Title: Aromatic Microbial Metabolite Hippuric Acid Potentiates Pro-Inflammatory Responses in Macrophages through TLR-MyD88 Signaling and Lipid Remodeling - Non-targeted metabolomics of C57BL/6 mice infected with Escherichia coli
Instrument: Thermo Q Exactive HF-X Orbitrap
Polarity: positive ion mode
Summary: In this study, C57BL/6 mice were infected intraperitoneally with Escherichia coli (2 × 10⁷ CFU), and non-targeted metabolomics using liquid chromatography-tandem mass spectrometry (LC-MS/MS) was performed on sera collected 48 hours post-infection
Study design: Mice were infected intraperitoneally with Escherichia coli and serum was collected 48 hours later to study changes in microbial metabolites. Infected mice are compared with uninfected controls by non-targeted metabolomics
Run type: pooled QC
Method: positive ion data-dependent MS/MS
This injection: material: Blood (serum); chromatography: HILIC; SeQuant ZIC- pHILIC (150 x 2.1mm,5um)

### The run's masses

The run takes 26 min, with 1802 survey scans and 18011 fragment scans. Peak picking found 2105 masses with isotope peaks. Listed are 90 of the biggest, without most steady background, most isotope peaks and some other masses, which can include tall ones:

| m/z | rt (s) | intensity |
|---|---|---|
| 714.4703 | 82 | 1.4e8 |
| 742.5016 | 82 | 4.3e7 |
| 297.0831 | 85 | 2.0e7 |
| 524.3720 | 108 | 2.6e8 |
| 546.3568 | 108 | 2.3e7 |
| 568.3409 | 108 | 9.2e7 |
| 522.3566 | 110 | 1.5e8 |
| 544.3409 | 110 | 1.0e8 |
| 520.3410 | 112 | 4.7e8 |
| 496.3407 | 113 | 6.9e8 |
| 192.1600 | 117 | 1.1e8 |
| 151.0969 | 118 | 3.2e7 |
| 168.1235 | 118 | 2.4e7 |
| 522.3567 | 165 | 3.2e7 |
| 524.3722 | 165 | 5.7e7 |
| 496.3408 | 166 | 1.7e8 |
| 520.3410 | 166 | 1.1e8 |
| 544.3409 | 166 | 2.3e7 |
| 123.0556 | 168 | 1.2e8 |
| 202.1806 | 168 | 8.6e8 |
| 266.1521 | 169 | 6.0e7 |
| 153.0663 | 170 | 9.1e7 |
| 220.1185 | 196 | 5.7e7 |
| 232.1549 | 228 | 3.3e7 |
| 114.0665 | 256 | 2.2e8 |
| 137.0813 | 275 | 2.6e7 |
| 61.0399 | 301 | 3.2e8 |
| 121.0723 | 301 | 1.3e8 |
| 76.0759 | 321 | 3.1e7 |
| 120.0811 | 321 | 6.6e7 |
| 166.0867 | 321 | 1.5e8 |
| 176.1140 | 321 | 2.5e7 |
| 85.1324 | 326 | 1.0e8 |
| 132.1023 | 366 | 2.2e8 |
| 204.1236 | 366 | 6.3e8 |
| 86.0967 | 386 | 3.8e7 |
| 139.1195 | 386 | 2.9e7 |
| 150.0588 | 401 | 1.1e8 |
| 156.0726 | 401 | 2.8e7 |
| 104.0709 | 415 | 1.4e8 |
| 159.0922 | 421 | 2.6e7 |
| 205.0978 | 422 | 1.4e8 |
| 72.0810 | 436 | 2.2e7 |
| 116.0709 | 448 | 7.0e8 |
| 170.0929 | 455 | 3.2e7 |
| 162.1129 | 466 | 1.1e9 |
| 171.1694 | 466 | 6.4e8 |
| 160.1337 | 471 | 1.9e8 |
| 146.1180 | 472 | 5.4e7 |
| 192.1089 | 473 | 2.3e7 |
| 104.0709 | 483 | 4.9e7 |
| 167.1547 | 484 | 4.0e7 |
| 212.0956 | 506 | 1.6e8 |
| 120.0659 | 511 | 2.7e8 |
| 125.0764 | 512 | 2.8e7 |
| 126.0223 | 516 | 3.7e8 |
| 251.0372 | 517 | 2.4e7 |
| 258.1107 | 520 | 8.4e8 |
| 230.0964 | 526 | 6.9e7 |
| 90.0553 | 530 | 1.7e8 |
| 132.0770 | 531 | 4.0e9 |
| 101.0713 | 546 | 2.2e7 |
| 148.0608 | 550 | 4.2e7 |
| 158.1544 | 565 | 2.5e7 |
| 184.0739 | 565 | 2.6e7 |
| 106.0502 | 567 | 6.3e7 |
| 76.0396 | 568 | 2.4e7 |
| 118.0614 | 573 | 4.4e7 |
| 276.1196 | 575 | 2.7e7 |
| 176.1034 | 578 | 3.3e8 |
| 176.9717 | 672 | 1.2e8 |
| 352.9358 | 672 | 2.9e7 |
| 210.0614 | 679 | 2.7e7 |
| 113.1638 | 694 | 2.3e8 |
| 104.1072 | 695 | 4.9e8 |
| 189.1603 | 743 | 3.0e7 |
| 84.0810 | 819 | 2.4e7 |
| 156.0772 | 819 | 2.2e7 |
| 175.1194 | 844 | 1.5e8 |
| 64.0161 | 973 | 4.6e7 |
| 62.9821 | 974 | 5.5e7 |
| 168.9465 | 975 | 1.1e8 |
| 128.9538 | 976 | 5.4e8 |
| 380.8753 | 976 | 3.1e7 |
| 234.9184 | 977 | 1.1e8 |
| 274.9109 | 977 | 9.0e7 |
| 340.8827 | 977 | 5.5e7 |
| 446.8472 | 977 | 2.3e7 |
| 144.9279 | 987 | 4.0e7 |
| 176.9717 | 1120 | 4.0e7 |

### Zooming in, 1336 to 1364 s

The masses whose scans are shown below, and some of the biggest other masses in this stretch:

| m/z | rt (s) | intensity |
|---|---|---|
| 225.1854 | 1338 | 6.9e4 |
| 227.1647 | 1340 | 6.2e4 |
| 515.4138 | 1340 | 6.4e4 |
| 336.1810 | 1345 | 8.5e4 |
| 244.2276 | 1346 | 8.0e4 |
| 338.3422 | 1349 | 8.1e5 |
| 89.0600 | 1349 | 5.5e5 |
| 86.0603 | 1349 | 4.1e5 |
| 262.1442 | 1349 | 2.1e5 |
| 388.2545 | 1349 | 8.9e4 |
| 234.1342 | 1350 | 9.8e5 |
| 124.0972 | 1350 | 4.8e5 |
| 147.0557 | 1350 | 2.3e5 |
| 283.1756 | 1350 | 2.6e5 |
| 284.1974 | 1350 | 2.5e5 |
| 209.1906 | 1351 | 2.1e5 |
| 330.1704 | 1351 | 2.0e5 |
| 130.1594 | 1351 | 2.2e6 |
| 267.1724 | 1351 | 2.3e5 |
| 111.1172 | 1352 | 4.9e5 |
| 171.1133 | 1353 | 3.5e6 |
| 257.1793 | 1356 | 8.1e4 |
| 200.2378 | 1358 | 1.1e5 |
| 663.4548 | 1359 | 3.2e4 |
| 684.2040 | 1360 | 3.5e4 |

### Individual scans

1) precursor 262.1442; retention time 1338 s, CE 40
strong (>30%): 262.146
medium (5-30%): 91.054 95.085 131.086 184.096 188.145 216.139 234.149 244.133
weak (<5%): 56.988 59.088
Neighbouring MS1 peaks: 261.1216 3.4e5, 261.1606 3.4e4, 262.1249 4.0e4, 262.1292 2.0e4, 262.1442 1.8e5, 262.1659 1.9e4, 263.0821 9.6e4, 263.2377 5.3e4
Precursor loses H2O to 244.133, CO to 234.149, CH2O2 to 216.139, C6H6 to 184.096. By mass alone: 131.086 C10H11+, 95.085 C7H11+, 91.054 C7H7+. Often a marker: 91.054 (benzyl or tropylium); isomers are possible. Formula: undetermined. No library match.

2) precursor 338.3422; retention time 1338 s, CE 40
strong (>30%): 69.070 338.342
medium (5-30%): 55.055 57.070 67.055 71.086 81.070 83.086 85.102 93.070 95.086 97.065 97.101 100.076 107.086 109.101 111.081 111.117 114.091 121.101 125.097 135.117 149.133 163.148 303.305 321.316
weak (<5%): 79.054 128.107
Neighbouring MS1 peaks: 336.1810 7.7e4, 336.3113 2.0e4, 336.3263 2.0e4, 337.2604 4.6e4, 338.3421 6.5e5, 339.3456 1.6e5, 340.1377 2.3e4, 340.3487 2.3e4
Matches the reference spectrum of FA 22:1 amide: C22H43NO, ion [M+H]+.

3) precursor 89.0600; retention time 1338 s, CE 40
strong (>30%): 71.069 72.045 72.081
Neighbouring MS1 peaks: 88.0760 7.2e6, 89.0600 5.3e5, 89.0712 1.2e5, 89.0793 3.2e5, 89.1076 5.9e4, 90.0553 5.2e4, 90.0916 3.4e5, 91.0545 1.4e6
Ion formula C4H9O2+; adduct and structure open. May be an in-source fragment. The spectrum may be mixed.

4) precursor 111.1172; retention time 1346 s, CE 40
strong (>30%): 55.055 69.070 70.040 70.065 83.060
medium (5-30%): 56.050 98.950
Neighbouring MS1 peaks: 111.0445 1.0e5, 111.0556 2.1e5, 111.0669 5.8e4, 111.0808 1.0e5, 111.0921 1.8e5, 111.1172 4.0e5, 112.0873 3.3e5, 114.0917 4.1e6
Precursor loses C3H6 to 69.070, C4H8 to 55.055. By mass alone: 69.070 C5H9+, 55.055 C4H7+. Formula: undetermined. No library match. The spectrum may be mixed.

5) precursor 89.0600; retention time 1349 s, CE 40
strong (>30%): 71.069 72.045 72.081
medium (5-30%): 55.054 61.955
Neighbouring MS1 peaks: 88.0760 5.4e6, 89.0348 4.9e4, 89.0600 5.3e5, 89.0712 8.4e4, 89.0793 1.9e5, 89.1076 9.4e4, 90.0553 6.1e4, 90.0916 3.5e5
Best ion formula, uncertain: C4H9O2+.

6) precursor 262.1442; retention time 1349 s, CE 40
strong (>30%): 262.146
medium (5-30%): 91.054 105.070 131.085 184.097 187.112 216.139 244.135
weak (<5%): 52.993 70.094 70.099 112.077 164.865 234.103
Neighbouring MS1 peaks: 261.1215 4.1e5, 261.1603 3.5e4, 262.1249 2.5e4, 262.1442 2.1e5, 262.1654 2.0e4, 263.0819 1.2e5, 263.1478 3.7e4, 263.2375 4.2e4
C15H20NO3+; most likely C15H19NO3 as [M+H]+. No structure assigned. (p = 0.88)

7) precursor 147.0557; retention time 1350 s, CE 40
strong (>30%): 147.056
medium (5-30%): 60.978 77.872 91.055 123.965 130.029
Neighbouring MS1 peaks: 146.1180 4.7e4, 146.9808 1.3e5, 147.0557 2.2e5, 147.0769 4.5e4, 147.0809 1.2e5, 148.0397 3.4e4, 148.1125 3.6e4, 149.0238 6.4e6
Precursor loses NH3 to 130.029. C8H7N2O+; most likely C8H6N2O as [M+H]+. No structure assigned. (p = 0.81) The spectrum may be mixed.
Ranked candidates for C8H6N2O [M+H]+:
4H-phthalazin-1-one, O=C1N=NCc2ccccc21 (0.28)
2-aminoindol-3-one, NC1=Nc2ccccc2C1=O (0.17)
3-imino-1-pyridin-3-ylprop-2-en-1-one, N=C=CC(=O)c1cccnc1 (0.12)
4-cyanobenzamide, N#Cc1ccc(C(N)=O)cc1 (0.07)
something else (0.36)

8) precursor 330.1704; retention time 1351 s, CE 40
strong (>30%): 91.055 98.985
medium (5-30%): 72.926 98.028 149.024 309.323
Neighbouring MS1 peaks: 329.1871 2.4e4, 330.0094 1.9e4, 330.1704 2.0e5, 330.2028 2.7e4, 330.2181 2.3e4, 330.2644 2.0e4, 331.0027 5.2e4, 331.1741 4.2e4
Best ion formula, uncertain: C19H24NO4+. Much of the strong signal is not assigned to this ion.

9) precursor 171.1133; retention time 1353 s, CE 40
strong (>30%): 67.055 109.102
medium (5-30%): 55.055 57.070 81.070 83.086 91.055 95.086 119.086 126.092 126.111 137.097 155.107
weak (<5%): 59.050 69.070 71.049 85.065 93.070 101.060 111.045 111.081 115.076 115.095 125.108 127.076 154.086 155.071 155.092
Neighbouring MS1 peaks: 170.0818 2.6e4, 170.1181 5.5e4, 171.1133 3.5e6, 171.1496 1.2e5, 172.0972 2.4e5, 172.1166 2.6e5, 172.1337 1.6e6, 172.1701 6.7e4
Precursor loses CH3NO to 126.092. Ion formula C8H15N2O2+; adduct and structure open.

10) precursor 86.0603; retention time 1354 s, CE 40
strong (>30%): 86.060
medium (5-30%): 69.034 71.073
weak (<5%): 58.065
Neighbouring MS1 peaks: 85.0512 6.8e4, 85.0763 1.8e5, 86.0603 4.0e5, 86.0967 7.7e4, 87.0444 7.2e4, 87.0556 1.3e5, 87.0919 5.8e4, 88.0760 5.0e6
Precursor loses NH3 to 69.034, CO to 58.065. Ion formula C4H8NO+; adduct and structure open. May be an in-source fragment.

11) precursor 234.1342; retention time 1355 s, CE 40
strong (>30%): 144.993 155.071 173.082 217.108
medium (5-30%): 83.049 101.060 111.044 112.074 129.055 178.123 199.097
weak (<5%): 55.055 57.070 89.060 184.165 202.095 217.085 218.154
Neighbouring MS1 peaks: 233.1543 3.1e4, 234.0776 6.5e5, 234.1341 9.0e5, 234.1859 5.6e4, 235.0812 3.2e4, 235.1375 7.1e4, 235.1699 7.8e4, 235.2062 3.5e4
Precursor loses NH3 to 217.108. Likely Lactone G (AA-DEG), O=C1CCCCC(=O)OCCOCCO1 or a close isomer (C10H16O5, [M+NH4]+). (p = 0.76).
Ranked candidates for C10H16O5 [M+NH4]+:
Lactone G (AA-DEG), O=C1CCCCC(=O)OCCOCCO1 (0.39)
9,10-dimethyl-1,4,7-trioxacycloundecane-8,11-dione, CC1C(=O)OCCOCCOC(=O)C1C (0.03)
something else (0.58)

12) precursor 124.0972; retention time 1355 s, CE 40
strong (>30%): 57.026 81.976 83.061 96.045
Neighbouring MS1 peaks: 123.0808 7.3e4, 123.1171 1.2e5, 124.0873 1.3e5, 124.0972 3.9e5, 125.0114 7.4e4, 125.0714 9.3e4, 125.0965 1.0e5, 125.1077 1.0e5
Best ion formula, uncertain: C4H14NO3+. Another ion of the same compound would help confirm this.

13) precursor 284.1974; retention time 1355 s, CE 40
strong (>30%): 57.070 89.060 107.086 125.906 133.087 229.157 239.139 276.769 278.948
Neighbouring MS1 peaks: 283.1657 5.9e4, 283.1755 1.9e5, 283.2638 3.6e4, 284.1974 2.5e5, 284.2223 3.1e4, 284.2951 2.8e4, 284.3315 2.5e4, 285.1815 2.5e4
Precursor loses C2H7N to 239.139. Best ion formula, uncertain: C14H26N3O3+. This spectrum alone may not be enough to confirm it. (p = 0.76)

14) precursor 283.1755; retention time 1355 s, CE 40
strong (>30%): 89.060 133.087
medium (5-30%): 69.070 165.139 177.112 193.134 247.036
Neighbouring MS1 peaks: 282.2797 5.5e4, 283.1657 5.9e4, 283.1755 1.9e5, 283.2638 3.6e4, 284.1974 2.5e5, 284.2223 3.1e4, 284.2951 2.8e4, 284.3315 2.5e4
Tentatively Hexaethylene glycol, OCCOCCOCCOCCOCCOCCO (C12H26O7, [M+H]+). (p = 0.62).
Ranked candidates for C12H26O7 [M+H]+:
Hexaethylene glycol, OCCOCCOCCOCCOCCOCCO (0.62)
something else (0.38)

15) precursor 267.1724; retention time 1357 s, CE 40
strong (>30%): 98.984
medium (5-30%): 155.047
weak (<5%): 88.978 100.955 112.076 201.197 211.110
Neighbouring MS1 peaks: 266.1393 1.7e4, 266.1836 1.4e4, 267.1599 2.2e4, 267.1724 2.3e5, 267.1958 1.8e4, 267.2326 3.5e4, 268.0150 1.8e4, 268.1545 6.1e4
C12H27O4P, seen as [M+H]+; assigned to Tributyl phosphate, CCCCOP(=O)(OCCCC)OCCCC. (p = 0.91).
Ranked candidates for C12H27O4P [M+H]+:
Tributyl phosphate, CCCCOP(=O)(OCCCC)OCCCC (0.91)
something else (0.09)

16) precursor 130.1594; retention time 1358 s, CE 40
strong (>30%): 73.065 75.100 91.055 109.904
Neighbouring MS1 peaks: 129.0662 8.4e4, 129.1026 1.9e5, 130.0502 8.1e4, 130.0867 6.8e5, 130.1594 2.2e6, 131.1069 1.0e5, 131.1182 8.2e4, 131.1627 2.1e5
Ion formula C8H20N+; adduct and structure open. Much of the strong signal is not assigned to this ion.

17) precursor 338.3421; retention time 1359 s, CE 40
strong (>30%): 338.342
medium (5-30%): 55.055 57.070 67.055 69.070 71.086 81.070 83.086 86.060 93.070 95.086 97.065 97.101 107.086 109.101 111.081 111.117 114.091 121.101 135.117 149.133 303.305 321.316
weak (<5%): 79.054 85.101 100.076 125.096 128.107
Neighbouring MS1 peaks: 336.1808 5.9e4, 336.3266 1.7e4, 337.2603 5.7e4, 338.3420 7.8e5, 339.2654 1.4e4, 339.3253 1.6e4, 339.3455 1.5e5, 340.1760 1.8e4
C22H43NO, seen as [M+H]+: FA 22:1 amide. Double-bond position and branching are not determined.

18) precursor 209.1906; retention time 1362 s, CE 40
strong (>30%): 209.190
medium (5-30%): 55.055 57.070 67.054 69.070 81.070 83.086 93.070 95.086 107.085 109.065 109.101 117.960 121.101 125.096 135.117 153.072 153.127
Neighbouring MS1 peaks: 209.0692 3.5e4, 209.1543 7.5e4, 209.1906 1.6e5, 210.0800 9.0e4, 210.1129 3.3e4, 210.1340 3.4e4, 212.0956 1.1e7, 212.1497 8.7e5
Precursor loses C4H8 to 153.127. C14H25O+; most likely C14H24O as [M+H]+. No structure assigned. (p = 0.82) The spectrum may be mixed.

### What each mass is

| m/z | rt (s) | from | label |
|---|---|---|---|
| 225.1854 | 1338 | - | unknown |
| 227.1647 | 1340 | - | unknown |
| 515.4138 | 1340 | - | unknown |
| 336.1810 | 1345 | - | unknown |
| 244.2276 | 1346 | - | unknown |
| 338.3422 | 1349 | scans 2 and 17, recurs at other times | putatively FA 22:1 amide, C22H43NO [M+H]+, usually a lab contaminant (perhaps background, or a peak's tail) |
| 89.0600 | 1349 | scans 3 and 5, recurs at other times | probably C4H9O2+ (the spectrum may be mixed) (perhaps background, or a peak's tail) |
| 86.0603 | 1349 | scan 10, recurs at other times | probably C4H8NO+ (perhaps background, or a peak's tail) |
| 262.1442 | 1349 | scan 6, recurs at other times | probably C15H19NO3 [M+H]+ (perhaps background, or a peak's tail) |
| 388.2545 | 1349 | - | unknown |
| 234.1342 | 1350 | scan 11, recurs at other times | likely Lactone G (AA-DEG) or an isomer, C10H16O5 [M+NH4]+, usually a lab contaminant (perhaps background, or a peak's tail) |
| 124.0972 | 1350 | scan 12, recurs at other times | tentatively C4H14NO3+ (perhaps background, or a peak's tail) |
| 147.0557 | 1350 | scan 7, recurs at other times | probably C8H6N2O [M+H]+ (the spectrum may be mixed) (perhaps background, or a peak's tail) |
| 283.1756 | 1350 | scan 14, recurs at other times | tentatively Hexaethylene glycol, C12H26O7 [M+H]+, usually a lab contaminant (perhaps background, or a peak's tail) |
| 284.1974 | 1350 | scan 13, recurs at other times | tentatively C14H26N3O3+ (perhaps background, or a peak's tail) |
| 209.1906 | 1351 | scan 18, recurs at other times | probably C14H24O [M+H]+ (the spectrum may be mixed) (perhaps background, or a peak's tail) |
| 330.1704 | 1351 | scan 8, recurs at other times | tentatively C19H24NO4+ (the spectrum may be mixed) (perhaps background, or a peak's tail) |
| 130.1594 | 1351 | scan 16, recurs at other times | probably C8H20N+ (the spectrum may be mixed) (perhaps background, or a peak's tail) |
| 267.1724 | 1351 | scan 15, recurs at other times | Tributyl phosphate, C12H27O4P [M+H]+, usually a lab contaminant (perhaps background, or a peak's tail) |
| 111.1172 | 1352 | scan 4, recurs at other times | unknown (perhaps background, or a peak's tail) |
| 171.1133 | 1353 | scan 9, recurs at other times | probably C8H15N2O2+ (perhaps background, or a peak's tail) |
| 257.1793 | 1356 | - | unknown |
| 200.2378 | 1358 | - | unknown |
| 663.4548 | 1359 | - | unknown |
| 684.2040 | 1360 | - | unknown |